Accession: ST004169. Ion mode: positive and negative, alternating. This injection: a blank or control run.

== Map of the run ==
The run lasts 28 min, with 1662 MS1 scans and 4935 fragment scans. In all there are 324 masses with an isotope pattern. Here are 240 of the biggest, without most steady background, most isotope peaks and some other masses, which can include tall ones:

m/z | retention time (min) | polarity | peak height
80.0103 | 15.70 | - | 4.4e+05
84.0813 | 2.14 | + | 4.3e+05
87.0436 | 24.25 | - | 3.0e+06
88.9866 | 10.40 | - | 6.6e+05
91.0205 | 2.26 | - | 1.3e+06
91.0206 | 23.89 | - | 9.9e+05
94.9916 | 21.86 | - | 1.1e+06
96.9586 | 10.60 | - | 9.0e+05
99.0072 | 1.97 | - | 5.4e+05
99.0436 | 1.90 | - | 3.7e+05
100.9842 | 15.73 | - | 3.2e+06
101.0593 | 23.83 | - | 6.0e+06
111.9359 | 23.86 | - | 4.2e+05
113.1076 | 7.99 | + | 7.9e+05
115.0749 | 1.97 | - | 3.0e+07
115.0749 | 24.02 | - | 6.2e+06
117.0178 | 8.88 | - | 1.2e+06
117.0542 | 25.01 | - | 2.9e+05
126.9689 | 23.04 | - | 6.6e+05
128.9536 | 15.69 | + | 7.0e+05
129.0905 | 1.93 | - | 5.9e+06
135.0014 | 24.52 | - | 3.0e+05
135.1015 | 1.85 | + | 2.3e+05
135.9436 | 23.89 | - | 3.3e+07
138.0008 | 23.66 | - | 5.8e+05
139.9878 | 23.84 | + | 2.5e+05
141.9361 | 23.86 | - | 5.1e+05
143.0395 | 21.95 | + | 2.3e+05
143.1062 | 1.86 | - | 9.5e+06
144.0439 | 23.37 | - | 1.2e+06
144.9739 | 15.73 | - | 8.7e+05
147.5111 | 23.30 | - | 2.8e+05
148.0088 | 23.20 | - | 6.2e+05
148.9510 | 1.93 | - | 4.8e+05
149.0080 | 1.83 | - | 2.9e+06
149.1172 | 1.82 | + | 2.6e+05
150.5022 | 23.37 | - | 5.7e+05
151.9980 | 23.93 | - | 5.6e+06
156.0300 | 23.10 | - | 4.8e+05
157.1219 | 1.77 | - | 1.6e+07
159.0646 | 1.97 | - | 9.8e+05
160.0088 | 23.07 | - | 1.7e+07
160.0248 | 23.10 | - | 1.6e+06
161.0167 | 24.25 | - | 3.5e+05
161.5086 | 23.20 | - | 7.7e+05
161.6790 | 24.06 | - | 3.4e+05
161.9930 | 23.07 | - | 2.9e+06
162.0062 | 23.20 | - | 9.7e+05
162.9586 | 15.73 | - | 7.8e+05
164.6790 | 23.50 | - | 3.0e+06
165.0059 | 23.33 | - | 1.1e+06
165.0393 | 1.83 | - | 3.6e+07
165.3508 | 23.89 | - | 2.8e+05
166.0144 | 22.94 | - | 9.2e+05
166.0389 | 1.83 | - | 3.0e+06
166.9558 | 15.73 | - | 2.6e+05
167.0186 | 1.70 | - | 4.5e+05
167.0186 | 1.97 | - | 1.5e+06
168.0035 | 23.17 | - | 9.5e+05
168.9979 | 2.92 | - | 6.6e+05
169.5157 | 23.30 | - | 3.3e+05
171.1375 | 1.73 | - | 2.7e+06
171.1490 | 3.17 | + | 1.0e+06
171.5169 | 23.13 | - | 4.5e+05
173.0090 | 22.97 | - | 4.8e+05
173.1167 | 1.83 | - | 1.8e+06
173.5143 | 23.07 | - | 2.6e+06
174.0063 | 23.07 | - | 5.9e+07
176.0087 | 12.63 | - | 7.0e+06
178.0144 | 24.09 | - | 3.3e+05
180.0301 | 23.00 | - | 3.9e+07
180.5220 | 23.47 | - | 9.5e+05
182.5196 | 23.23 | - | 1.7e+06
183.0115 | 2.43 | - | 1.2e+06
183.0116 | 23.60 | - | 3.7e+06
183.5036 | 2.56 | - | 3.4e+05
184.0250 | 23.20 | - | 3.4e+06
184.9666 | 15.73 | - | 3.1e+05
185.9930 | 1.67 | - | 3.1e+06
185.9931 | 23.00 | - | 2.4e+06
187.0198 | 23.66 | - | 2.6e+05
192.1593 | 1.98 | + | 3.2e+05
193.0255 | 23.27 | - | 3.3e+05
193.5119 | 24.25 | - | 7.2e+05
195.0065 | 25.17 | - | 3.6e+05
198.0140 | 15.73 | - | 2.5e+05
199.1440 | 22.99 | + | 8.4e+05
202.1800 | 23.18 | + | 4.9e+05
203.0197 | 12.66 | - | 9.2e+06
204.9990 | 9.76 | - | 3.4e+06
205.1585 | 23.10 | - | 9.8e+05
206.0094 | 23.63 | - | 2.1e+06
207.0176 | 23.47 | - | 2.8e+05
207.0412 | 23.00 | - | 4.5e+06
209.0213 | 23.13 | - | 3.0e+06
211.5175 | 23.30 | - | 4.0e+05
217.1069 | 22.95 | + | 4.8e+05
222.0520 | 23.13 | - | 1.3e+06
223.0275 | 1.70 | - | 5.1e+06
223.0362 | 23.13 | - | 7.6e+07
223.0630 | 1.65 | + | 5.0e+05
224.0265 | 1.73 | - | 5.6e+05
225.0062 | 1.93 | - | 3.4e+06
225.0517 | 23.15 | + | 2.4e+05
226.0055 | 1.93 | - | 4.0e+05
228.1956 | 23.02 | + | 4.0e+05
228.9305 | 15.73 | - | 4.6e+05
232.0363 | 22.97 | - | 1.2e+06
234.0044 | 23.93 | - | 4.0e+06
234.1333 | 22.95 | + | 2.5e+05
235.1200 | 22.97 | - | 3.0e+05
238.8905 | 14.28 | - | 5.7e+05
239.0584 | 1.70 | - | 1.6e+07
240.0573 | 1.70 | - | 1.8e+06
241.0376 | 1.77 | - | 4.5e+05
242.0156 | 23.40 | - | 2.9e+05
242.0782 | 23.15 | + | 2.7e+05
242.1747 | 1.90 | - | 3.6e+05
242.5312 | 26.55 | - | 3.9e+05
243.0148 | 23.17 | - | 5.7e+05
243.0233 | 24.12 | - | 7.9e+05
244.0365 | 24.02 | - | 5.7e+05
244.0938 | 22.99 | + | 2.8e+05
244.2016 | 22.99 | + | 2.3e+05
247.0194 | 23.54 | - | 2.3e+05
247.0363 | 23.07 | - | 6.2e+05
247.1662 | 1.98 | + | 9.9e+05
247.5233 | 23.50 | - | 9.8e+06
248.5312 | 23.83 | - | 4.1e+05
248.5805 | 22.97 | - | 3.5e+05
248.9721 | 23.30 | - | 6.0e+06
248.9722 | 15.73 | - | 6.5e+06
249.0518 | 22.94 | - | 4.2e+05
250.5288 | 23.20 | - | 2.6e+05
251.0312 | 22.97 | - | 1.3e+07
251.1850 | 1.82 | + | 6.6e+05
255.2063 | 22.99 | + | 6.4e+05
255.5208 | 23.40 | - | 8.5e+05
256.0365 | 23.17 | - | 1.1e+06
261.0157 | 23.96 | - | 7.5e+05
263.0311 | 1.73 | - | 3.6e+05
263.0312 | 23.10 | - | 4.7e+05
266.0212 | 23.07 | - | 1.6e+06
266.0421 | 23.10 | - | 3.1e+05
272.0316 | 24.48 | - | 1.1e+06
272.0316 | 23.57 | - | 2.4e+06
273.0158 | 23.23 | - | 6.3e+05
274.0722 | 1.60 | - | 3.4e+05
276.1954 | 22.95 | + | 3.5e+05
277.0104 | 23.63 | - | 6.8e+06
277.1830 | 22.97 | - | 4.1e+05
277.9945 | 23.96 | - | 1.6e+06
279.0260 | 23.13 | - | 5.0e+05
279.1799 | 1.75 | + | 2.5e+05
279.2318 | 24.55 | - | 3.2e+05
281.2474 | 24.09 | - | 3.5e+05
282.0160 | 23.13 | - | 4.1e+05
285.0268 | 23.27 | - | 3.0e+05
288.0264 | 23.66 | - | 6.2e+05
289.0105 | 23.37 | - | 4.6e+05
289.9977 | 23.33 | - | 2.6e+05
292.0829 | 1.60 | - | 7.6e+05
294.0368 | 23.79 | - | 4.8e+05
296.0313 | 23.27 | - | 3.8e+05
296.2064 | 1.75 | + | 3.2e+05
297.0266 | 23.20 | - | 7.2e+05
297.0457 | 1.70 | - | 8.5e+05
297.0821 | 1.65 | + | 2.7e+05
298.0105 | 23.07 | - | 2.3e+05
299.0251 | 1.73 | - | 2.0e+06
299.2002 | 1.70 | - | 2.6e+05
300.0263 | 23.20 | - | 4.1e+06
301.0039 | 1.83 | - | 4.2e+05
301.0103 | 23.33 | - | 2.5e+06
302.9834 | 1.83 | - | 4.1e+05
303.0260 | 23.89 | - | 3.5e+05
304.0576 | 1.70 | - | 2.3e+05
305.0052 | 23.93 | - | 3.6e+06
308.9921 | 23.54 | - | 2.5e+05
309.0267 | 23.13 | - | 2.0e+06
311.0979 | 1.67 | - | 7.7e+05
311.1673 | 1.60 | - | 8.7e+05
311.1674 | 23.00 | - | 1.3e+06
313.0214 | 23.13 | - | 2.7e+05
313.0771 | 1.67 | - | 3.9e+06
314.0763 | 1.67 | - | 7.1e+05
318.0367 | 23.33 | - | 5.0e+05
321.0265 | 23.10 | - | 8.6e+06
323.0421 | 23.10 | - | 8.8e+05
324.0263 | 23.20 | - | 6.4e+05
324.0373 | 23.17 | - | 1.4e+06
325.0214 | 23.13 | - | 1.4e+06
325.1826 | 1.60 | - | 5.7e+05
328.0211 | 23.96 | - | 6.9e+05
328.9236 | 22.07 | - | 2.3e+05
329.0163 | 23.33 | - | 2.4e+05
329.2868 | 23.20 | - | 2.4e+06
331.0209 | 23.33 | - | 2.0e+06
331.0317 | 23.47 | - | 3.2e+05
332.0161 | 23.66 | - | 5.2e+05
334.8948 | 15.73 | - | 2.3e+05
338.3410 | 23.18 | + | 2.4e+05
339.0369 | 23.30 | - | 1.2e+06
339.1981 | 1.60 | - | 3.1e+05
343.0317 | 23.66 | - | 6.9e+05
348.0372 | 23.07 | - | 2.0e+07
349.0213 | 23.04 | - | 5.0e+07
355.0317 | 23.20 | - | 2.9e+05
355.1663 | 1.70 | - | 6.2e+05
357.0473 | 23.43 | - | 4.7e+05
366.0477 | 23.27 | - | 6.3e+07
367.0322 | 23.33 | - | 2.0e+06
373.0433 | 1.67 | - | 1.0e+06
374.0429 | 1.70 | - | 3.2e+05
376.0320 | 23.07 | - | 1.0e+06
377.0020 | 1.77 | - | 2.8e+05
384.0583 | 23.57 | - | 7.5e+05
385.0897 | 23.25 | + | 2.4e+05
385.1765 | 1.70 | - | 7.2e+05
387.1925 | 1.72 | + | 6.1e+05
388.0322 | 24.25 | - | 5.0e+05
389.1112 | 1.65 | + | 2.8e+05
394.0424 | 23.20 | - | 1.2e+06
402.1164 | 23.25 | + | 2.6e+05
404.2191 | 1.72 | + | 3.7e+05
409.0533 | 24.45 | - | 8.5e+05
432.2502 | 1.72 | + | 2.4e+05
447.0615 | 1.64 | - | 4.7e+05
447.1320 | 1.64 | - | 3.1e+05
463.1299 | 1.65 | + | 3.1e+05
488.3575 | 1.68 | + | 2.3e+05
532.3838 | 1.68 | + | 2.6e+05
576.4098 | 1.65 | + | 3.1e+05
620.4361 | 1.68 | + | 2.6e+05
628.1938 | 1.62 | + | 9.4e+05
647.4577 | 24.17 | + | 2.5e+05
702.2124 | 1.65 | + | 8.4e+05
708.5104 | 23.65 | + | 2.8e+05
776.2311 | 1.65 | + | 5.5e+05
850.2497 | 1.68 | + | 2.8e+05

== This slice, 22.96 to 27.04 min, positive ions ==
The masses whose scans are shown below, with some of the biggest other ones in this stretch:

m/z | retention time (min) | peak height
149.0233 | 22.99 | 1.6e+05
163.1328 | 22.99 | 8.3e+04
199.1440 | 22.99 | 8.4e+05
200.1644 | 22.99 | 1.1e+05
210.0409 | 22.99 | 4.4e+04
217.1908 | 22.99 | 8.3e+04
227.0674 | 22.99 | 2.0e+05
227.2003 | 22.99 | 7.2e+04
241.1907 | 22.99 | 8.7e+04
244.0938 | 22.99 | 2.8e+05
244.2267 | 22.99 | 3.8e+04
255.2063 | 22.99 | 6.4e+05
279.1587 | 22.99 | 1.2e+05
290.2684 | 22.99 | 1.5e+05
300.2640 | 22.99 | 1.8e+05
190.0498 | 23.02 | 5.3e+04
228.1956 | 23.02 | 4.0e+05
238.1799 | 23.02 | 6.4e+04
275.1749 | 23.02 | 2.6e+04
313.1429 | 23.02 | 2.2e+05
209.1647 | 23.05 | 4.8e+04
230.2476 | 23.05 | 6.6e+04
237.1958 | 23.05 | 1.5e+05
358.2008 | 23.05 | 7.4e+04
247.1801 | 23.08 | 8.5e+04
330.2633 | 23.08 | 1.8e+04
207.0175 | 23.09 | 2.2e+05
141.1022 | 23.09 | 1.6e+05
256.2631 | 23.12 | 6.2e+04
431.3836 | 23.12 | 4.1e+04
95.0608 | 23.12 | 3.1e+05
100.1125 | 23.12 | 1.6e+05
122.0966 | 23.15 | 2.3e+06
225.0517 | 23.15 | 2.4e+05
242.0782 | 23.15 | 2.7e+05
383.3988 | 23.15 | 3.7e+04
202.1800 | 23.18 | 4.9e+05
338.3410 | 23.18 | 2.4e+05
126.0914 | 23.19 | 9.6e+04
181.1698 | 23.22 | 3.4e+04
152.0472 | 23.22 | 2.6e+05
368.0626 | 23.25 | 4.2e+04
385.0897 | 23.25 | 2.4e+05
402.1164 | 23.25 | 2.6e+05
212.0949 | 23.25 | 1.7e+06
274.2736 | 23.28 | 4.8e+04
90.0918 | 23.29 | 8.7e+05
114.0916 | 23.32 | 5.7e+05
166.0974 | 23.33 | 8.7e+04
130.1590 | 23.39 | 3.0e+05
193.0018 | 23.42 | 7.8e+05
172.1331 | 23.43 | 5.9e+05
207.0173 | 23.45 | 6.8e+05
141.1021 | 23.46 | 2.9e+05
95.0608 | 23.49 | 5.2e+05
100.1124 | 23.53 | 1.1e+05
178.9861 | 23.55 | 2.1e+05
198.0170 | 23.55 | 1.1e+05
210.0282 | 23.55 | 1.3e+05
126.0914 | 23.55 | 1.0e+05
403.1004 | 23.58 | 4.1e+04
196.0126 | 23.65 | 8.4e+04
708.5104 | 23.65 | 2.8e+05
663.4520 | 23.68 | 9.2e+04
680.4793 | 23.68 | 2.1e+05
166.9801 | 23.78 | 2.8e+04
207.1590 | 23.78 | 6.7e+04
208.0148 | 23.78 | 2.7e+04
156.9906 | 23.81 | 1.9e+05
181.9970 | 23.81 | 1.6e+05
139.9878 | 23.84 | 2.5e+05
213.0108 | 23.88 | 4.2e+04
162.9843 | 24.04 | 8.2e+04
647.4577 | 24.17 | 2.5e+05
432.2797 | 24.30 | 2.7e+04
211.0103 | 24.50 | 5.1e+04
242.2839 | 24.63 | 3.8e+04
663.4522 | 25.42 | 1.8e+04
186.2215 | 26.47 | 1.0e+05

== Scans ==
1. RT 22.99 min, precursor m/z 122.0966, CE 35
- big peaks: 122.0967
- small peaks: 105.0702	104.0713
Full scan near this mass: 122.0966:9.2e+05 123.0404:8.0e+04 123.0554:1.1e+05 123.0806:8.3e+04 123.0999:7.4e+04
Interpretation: Ion formula C8H12N+; adduct and structure open. This scan alone may not settle the call. Confidence 0.97.
Peak formulas, by exact mass: m/z 105.0702 C8H9+ loss of NH3; m/z 122.0967 precursor

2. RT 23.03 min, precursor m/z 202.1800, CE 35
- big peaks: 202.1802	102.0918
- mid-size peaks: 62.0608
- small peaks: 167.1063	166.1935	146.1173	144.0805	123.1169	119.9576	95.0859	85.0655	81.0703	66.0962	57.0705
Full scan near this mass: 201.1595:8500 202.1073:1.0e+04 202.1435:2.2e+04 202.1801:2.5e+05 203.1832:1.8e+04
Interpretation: Tentatively 4-Hydroxy-1-(2-hydroxyethyl)-2,2,6,6-tetramethylpiperidine, CC1(C)CC(O)CC(C)(C)N1CCO or a related isomer (C11H23NO2, [M+H]+). Confidence 0.52. Class: Piperidines.
Peak formulas, by exact mass: m/z 62.0608 C2H8NO+ loss of C9H16O; m/z 85.0655 C5H9O+ loss of C6H15NO; m/z 102.0918 C5H12NO+ loss of C6H12O; m/z 123.1169 C9H15+; m/z 146.1173 C7H16NO2+ loss of C4H8; m/z 202.1802 precursor
Structure candidates for C11H23NO2 [M+H]+, most likely first: 0.39 4-Hydroxy-1-(2-hydroxyethyl)-2,2,6,6-tetramethylpiperidine, CC1(C)CC(O)CC(C)(C)N1CCO; 0.04 1-(2-hydroxyethyl)-2,2,5,6-tetramethylpiperidin-4-ol, CC1C(O)CC(C)(C)N(CCO)C1C; 0.04 1-(2-hydroxyethyl)-2,2,5,5-tetramethylpiperidin-4-ol, CC1(C)CN(CCO)C(C)(C)CC1O; 0.53 none of these

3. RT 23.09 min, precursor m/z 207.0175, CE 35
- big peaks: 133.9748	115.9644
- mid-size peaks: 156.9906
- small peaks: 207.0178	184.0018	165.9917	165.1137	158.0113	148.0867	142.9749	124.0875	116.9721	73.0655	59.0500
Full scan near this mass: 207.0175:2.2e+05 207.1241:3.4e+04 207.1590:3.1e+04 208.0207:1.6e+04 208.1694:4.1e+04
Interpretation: Likely inorganic or metal-containing ion. Confidence 0.80.

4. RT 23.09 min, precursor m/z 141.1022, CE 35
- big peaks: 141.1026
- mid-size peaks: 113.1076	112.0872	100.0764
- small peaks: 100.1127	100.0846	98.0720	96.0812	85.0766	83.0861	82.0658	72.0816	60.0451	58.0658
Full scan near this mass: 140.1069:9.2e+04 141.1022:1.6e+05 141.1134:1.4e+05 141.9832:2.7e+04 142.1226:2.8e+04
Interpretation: Ion formula C7H13N2O+; adduct and structure open. Confidence 0.99. The spectrum may be mixed.
Peak formulas, by exact mass: m/z 58.0658 C3H8N+ loss of C4H5NO; m/z 60.0451 C2H6NO+ loss of C5H7N; m/z 72.0816 C4H10N+ loss of C3H3NO; m/z 82.0658 C5H8N+ loss of C2H5NO; m/z 83.0861 C6H11+ loss of CH2N2O; m/z 85.0766 C4H9N2+ loss of C3H4O; m/z 96.0812 C6H10N+ loss of CH3NO; m/z 100.0764 C5H10NO+ loss of C2H3N; m/z 113.1076 C6H13N2+ loss of CO; m/z 141.1026 precursor

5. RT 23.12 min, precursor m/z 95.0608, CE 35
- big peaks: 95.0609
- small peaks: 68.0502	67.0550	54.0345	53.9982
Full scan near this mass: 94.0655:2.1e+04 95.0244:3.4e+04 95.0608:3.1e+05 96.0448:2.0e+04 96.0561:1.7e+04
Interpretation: C5H7N2+; most likely C5H6N2 as [M+H]+. No structure assigned. Confidence 0.74.
Peak formulas, by exact mass: m/z 54.0345 C3H4N+ loss of C2H3N; m/z 68.0502 C4H6N+ loss of HCN; m/z 95.0609 precursor
Structure candidates for C5H6N2 [M+H]+, most likely first: 0.12 2-methylpyrazine, Cc1cnccn1; 0.07 1-Vinylimidazole, C=Cn1ccnc1; 0.81 none of these

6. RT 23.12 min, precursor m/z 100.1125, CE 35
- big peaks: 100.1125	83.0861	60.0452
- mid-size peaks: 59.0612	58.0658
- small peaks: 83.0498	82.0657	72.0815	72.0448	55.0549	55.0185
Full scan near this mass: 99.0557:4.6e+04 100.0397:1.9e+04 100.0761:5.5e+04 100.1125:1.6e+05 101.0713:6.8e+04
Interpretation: C6H14N+; most likely C6H13N as [M+H]+. No structure assigned. Confidence 1.00.
Peak formulas, by exact mass: m/z 55.0549 C4H7+ loss of C2H7N; m/z 58.0658 C3H8N+ loss of C3H6; m/z 83.0861 C6H11+ loss of NH3; m/z 100.1125 precursor
Structure candidates for C6H13N [M+H]+, most likely first: 0.19 Cyclohexylamine, NC1CCCCC1; 0.81 none of these

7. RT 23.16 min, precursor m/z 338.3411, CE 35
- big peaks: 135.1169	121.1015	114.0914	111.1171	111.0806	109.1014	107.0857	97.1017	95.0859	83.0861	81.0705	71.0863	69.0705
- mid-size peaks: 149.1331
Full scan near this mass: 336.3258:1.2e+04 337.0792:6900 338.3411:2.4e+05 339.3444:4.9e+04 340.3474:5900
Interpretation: A weak lead: FA 22:1 amide, C22H43NO, [M+H]+. Confidence 0.50.
Peak formulas, by exact mass: m/z 69.0705 C5H9+; m/z 71.0863 C5H11+; m/z 81.0705 C6H9+; m/z 83.0861 C6H11+; m/z 95.0859 C7H11+; m/z 97.1017 C7H13+; m/z 107.0857 C8H11+; m/z 109.1014 C8H13+; m/z 111.0806 C7H11O+; m/z 111.1171 C8H15+; m/z 114.0914 C6H12NO+; m/z 121.1015 C9H13+; m/z 135.1169 C10H15+; m/z 149.1331 C11H17+

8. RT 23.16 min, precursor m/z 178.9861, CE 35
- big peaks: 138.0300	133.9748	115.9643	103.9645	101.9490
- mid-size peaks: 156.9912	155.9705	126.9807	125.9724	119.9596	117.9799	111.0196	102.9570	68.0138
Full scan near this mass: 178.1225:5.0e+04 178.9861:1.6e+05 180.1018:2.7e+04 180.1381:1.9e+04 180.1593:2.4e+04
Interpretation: Likely inorganic or metal-containing ion. Confidence 0.80.

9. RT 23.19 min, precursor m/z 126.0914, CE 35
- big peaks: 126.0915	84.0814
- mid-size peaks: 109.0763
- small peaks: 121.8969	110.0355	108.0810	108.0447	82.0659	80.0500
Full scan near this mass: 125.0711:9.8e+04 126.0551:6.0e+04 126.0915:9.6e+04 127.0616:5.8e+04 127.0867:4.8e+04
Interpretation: Ion formula probably C7H12NO+. Confidence 0.85. The spectrum may be mixed.
Peak formulas, by exact mass: m/z 82.0659 C5H8N+ loss of C2H4O; m/z 84.0814 C5H10N+ loss of C2H2O; m/z 126.0915 precursor

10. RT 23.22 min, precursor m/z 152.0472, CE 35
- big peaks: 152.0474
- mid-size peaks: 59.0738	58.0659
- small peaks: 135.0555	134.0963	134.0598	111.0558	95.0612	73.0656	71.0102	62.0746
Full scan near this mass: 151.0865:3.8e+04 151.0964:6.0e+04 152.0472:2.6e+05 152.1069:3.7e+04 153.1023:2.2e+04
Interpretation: Ion formula C6H11KNO+; adduct and structure open. This ion alone may not settle the call. Confidence 0.97.
Peak formulas, by exact mass: m/z 58.0659 C3H8N+ loss of C3H3KO; m/z 73.0656 C4H9O+ loss of C2H2KN; m/z 152.0474 precursor

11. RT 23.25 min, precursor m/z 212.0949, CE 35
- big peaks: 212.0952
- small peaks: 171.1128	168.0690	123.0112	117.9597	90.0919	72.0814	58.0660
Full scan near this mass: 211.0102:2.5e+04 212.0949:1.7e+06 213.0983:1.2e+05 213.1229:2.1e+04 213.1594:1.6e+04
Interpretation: Ion formula C7H18NO4S+; adduct and structure open. Confidence 1.00. Class: Organic sulfonic acids and derivatives.
Peak formulas, by exact mass: m/z 58.0660 C3H8N+ loss of C4H10O4S; m/z 72.0814 C4H10N+ loss of C3H8O4S; m/z 90.0919 C4H12NO+ loss of C3H6O3S; m/z 123.0112 C3H7O3S+ loss of C4H11NO; m/z 168.0690 C5H14NO3S+ loss of C2H4O; m/z 212.0952 precursor

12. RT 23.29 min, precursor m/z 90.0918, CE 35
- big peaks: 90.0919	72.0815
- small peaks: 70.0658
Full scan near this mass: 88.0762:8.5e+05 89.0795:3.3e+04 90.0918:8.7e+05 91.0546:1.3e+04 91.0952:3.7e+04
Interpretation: Tentatively Dimethylethanolamine, CN(C)CCO or a related isomer (C4H11NO, [M+H]+). Confidence 0.52.
Peak formulas, by exact mass: m/z 72.0815 C4H10N+ loss of H2O; m/z 90.0919 precursor
Structure candidates for C4H11NO [M+H]+, most likely first: 0.23 Dimethylethanolamine, CN(C)CCO; 0.77 none of these

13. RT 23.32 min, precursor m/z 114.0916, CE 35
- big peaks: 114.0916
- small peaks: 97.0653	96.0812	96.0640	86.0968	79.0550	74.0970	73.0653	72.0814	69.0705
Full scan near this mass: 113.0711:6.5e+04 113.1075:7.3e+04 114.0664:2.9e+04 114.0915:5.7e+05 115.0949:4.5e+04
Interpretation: Tentatively Caprolactam, OC1=NCCCCC1 (C6H11NO, [M+H]+). Confidence 0.69.
Peak formulas, by exact mass: m/z 69.0705 C5H9+ loss of CH3NO; m/z 72.0814 C4H10N+ loss of C2H2O; m/z 73.0653 C4H9O+ loss of C2H3N; m/z 79.0550 C6H7+ loss of H2O + NH3; m/z 86.0968 C5H12N+ loss of CO; m/z 96.0812 C6H10N+ loss of H2O; m/z 97.0653 C6H9O+ loss of NH3; m/z 114.0916 precursor
Structure candidates for C6H11NO [M+H]+, most likely first: 0.69 Caprolactam, OC1=NCCCCC1; 0.31 none of these

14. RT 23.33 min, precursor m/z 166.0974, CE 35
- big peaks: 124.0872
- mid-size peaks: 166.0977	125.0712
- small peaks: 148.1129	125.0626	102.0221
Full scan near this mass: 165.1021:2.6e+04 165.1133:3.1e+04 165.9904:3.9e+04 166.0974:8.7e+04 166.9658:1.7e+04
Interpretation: Ion formula probably C8H12N3O+. Confidence 0.51. The spectrum may be mixed.
Peak formulas, by exact mass: m/z 124.0872 C6H10N3+ loss of C2H2O; m/z 125.0712 C6H9N2O+ loss of C2H3N; m/z 166.0977 precursor

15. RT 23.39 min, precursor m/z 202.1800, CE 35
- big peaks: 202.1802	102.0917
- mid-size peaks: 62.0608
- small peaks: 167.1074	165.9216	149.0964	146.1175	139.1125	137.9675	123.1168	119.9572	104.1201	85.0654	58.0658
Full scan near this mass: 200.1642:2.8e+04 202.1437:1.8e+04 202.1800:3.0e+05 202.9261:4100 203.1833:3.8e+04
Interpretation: Tentatively 4-Hydroxy-1-(2-hydroxyethyl)-2,2,6,6-tetramethylpiperidine, CC1(C)CC(O)CC(C)(C)N1CCO or a related isomer (C11H23NO2, [M+H]+). Confidence 0.52. Class: Piperidines.
Peak formulas, by exact mass: m/z 62.0608 C2H8NO+ loss of C9H16O; m/z 85.0654 C5H9O+ loss of C6H15NO; m/z 102.0917 C5H12NO+ loss of C6H12O; m/z 123.1168 C9H15+; m/z 146.1175 C7H16NO2+ loss of C4H8; m/z 202.1802 precursor
Structure candidates for C11H23NO2 [M+H]+, most likely first: 0.39 4-Hydroxy-1-(2-hydroxyethyl)-2,2,6,6-tetramethylpiperidine, CC1(C)CC(O)CC(C)(C)N1CCO; 0.04 1-(2-hydroxyethyl)-2,2,5,6-tetramethylpiperidin-4-ol, CC1C(O)CC(C)(C)N(CCO)C1C; 0.04 1-(2-hydroxyethyl)-2,2,5,5-tetramethylpiperidin-4-ol, CC1(C)CN(CCO)C(C)(C)CC1O; 0.53 none of these

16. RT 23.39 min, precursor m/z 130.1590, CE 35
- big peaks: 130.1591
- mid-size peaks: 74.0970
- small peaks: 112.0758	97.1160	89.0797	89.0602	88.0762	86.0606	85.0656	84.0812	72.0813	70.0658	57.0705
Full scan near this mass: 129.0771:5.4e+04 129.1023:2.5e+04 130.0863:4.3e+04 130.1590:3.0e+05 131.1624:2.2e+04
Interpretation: Ion formula C8H20N+; adduct and structure open.

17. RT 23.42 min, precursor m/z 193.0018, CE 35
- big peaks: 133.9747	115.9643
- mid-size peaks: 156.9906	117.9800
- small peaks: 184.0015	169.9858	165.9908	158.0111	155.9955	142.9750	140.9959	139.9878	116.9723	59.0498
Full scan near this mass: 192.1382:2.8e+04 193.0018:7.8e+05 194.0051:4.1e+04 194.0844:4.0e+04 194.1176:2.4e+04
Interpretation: Likely inorganic or metal-containing ion. Confidence 0.80.

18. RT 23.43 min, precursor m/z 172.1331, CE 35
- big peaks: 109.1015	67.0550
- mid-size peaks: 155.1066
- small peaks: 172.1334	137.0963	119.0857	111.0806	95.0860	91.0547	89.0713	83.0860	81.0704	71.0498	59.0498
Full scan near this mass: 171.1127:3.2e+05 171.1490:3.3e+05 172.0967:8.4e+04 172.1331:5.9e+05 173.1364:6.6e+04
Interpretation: Ion formula C9H18NO2+; adduct and structure open. Confidence 1.00.
Peak formulas, by exact mass: m/z 67.0550 C5H7+ loss of C4H11NO2; m/z 83.0860 C6H11+ loss of C3H7NO2; m/z 95.0860 C7H11+ loss of C2H7NO2; m/z 109.1015 C8H13+ loss of CH5NO2; m/z 119.0857 C9H11+ loss of 2 H2O + NH3; m/z 137.0963 C9H13O+ loss of H2O + NH3; m/z 155.1066 C9H15O2+ loss of NH3; m/z 172.1334 precursor

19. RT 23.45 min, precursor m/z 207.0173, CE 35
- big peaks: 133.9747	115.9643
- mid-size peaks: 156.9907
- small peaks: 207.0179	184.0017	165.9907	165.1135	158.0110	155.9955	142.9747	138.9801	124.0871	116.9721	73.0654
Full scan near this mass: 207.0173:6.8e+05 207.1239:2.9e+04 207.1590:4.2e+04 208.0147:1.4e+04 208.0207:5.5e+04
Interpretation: Likely inorganic or metal-containing ion. Confidence 0.80.

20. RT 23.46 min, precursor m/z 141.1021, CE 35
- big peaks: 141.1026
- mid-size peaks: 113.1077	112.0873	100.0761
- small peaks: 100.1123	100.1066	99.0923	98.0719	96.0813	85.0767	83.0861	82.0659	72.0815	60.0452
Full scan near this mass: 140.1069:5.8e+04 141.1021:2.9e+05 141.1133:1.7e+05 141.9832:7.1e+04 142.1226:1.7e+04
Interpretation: Ion formula C7H13N2O+; adduct and structure open. Confidence 0.99.
Peak formulas, by exact mass: m/z 60.0452 C2H6NO+ loss of C5H7N; m/z 72.0815 C4H10N+ loss of C3H3NO; m/z 82.0659 C5H8N+ loss of C2H5NO; m/z 83.0861 C6H11+ loss of CH2N2O; m/z 85.0767 C4H9N2+ loss of C3H4O; m/z 96.0813 C6H10N+ loss of CH3NO; m/z 99.0923 C5H11N2+ loss of C2H2O; m/z 100.0761 C5H10NO+ loss of C2H3N; m/z 113.1077 C6H13N2+ loss of CO; m/z 141.1026 precursor

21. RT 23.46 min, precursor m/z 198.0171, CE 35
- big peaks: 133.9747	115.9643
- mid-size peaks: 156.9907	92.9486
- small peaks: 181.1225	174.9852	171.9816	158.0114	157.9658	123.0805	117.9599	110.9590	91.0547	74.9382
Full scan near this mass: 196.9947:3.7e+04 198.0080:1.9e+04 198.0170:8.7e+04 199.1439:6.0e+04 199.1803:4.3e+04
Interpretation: Likely inorganic or metal-containing ion. Confidence 0.80.

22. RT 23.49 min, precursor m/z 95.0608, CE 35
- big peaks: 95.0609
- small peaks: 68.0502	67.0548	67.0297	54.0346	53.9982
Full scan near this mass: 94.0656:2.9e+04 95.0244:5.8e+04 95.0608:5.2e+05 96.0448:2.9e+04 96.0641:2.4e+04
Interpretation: Ion formula C5H7N2+; adduct and structure open. Confidence 1.00.
Peak formulas, by exact mass: m/z 54.0346 C3H4N+ loss of C2H3N; m/z 67.0297 C3H3N2+ loss of C2H4; m/z 68.0502 C4H6N+ loss of HCN; m/z 95.0609 precursor

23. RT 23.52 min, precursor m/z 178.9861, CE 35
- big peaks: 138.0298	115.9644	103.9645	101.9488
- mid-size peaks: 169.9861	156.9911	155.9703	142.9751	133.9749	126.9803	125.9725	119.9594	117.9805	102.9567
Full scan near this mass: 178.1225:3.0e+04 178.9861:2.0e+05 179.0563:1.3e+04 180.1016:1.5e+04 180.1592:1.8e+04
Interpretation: Likely inorganic or metal-containing ion. Confidence 0.80.

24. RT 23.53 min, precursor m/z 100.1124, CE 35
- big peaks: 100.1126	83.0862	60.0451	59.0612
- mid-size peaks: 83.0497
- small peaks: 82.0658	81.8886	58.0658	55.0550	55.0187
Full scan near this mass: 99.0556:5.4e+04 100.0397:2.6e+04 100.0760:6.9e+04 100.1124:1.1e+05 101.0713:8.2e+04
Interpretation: Ion formula C6H14N+; adduct and structure open.

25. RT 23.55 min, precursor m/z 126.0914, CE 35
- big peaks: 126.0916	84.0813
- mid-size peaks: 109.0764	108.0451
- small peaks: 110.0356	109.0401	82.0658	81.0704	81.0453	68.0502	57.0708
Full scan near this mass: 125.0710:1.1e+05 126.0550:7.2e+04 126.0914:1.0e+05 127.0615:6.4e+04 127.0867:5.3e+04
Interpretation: Ion formula probably C7H12NO+. Confidence 0.85. The spectrum may be mixed.
Peak formulas, by exact mass: m/z 82.0658 C5H8N+ loss of C2H4O; m/z 84.0813 C5H10N+ loss of C2H2O; m/z 126.0916 precursor

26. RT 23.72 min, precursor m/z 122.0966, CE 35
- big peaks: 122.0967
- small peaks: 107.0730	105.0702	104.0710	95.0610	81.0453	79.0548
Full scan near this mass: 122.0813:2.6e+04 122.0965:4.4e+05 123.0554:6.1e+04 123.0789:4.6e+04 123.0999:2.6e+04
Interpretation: C8H12N+; most likely C8H11N as [M+H]+. No structure assigned.

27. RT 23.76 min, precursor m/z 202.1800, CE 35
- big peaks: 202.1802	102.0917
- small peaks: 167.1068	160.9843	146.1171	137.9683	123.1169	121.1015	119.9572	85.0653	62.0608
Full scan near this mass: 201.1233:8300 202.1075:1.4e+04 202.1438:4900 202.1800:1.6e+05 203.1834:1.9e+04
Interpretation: Tentatively 4-Hydroxy-1-(2-hydroxyethyl)-2,2,6,6-tetramethylpiperidine, CC1(C)CC(O)CC(C)(C)N1CCO or a related isomer (C11H23NO2, [M+H]+). Confidence 0.52.
Peak formulas, by exact mass: m/z 62.0608 C2H8NO+ loss of C9H16O; m/z 85.0653 C5H9O+ loss of C6H15NO; m/z 102.0917 C5H12NO+ loss of C6H12O; m/z 121.1015 C9H13+; m/z 123.1169 C9H15+; m/z 146.1171 C7H16NO2+ loss of C4H8; m/z 202.1802 precursor
Structure candidates for C11H23NO2 [M+H]+, most likely first: 0.38 4-Hydroxy-1-(2-hydroxyethyl)-2,2,6,6-tetramethylpiperidine, CC1(C)CC(O)CC(C)(C)N1CCO; 0.04 1-(2-hydroxyethyl)-2,2,5,6-tetramethylpiperidin-4-ol, CC1C(O)CC(C)(C)N(CCO)C1C; 0.04 1-(2-hydroxyethyl)-2,2,5,5-tetramethylpiperidin-4-ol, CC1(C)CN(CCO)C(C)(C)CC1O; 0.54 none of these

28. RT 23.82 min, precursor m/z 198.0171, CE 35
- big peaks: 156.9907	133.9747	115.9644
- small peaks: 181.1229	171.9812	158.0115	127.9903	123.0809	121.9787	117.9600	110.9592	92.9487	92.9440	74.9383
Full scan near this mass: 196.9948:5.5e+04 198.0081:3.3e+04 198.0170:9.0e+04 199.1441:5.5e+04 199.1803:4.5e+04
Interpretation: Likely inorganic or metal-containing ion. Confidence 0.80.

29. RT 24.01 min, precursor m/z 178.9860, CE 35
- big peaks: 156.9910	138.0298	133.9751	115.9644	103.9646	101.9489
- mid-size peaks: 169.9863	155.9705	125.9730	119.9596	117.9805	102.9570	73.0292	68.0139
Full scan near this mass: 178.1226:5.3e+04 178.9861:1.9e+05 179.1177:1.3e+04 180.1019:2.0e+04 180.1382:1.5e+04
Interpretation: Likely inorganic or metal-containing ion. Confidence 0.80.

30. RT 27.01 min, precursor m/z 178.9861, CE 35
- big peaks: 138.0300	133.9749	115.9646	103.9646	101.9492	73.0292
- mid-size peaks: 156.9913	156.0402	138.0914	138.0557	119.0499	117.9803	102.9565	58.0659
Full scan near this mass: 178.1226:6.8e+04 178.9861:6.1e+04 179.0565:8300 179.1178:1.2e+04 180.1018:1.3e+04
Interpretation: Likely inorganic or metal-containing ion. Confidence 0.80.

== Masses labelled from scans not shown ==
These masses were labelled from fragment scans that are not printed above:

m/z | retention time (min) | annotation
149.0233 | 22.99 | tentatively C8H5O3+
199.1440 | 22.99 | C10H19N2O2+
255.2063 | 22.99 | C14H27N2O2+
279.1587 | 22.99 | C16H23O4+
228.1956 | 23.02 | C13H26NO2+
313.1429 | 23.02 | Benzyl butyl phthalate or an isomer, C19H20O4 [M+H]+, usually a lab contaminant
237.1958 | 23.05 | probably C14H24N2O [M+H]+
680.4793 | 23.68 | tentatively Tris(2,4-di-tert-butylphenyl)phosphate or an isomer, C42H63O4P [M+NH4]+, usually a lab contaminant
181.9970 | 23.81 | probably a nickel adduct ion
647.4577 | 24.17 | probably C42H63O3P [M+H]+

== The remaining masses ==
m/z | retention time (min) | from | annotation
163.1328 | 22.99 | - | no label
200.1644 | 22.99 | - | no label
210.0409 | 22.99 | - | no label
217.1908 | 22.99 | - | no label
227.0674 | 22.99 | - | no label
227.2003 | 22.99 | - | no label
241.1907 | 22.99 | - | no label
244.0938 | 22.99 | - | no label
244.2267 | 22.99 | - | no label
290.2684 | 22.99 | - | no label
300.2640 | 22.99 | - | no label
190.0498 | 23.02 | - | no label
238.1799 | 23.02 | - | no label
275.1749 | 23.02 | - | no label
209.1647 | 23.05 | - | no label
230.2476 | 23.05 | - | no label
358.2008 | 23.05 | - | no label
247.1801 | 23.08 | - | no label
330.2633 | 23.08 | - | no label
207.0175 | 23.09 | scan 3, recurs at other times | probably an inorganic or metal-containing ion (perhaps background, or a peak's tail)
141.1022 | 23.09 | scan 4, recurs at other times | C7H13N2O+ (the spectrum may be mixed) (perhaps background, or a peak's tail)
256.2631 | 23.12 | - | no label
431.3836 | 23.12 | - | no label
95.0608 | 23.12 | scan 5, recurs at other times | probably C5H6N2 [M+H]+ (perhaps background, or a peak's tail)
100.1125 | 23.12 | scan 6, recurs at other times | probably C6H13N [M+H]+ (perhaps background, or a peak's tail)
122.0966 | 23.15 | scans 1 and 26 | probably C8H11N [M+H]+
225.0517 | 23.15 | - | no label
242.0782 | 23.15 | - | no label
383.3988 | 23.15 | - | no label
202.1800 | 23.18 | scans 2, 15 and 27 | tentatively 4-Hydroxy-1-(2-hydroxyethyl)-2,2,6,6-tetramethylpiperidine or an isomer, C11H23NO2 [M+H]+, usually a lab contaminant
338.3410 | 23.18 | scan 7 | tentatively FA 22:1 amide, C22H43NO [M+H]+, usually a lab contaminant
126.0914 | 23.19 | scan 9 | tentatively C7H12NO+ (the spectrum may be mixed)
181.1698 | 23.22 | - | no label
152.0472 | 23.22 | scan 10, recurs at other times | probably C6H11KNO+ (perhaps background, or a peak's tail)
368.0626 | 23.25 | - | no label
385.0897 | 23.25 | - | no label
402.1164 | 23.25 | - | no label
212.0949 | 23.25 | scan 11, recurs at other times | C7H18NO4S+ (perhaps background, or a peak's tail)
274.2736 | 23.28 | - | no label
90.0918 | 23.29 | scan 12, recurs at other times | tentatively Dimethylethanolamine or an isomer, C4H11NO [M+H]+ (perhaps background, or a peak's tail)
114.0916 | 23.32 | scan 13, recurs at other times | tentatively Caprolactam, C6H11NO [M+H]+, usually a lab contaminant (perhaps background, or a peak's tail)
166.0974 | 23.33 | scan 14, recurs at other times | tentatively C8H12N3O+ (the spectrum may be mixed) (perhaps background, or a peak's tail)
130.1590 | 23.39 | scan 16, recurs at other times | probably C8H20N+ (perhaps background, or a peak's tail)
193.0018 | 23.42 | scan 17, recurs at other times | probably an inorganic or metal-containing ion (perhaps background, or a peak's tail)
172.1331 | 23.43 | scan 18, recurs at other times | C9H18NO2+ (perhaps background, or a peak's tail)
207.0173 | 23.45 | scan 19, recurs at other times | probably an inorganic or metal-containing ion (perhaps background, or a peak's tail)
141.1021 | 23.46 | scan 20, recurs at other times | C7H13N2O+ (perhaps background, or a peak's tail)
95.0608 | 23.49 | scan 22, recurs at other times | C5H7N2+ (perhaps background, or a peak's tail)
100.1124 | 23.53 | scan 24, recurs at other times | probably C6H14N+ (perhaps background, or a peak's tail)
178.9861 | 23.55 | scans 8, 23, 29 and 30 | probably an inorganic or metal-containing ion
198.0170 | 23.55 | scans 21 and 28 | probably an inorganic or metal-containing ion
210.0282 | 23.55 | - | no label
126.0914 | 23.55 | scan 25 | tentatively C7H12NO+ (the spectrum may be mixed)
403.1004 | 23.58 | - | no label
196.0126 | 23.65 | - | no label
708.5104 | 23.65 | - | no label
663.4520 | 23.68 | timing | probably [M+H]+ of the molecule that gives 680.4793 (tentatively Tris(2,4-di-tert-butylphenyl)phosphate or an isomer), usually a lab contaminant
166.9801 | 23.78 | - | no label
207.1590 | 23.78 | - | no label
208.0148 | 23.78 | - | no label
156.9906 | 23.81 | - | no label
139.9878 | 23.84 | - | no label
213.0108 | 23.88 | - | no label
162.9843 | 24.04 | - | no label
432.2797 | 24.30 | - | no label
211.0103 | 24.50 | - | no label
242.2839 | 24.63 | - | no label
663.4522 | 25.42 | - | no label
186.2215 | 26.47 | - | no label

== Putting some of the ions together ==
- At 23.68 min, 2 masses probably come from one molecule, tentatively Tris(2,4-di-tert-butylphenyl)phosphate or an isomer (C42H63O4P), usually a lab contaminant: 680.4793 [M+NH4]+ and 663.4520 [M+H]+.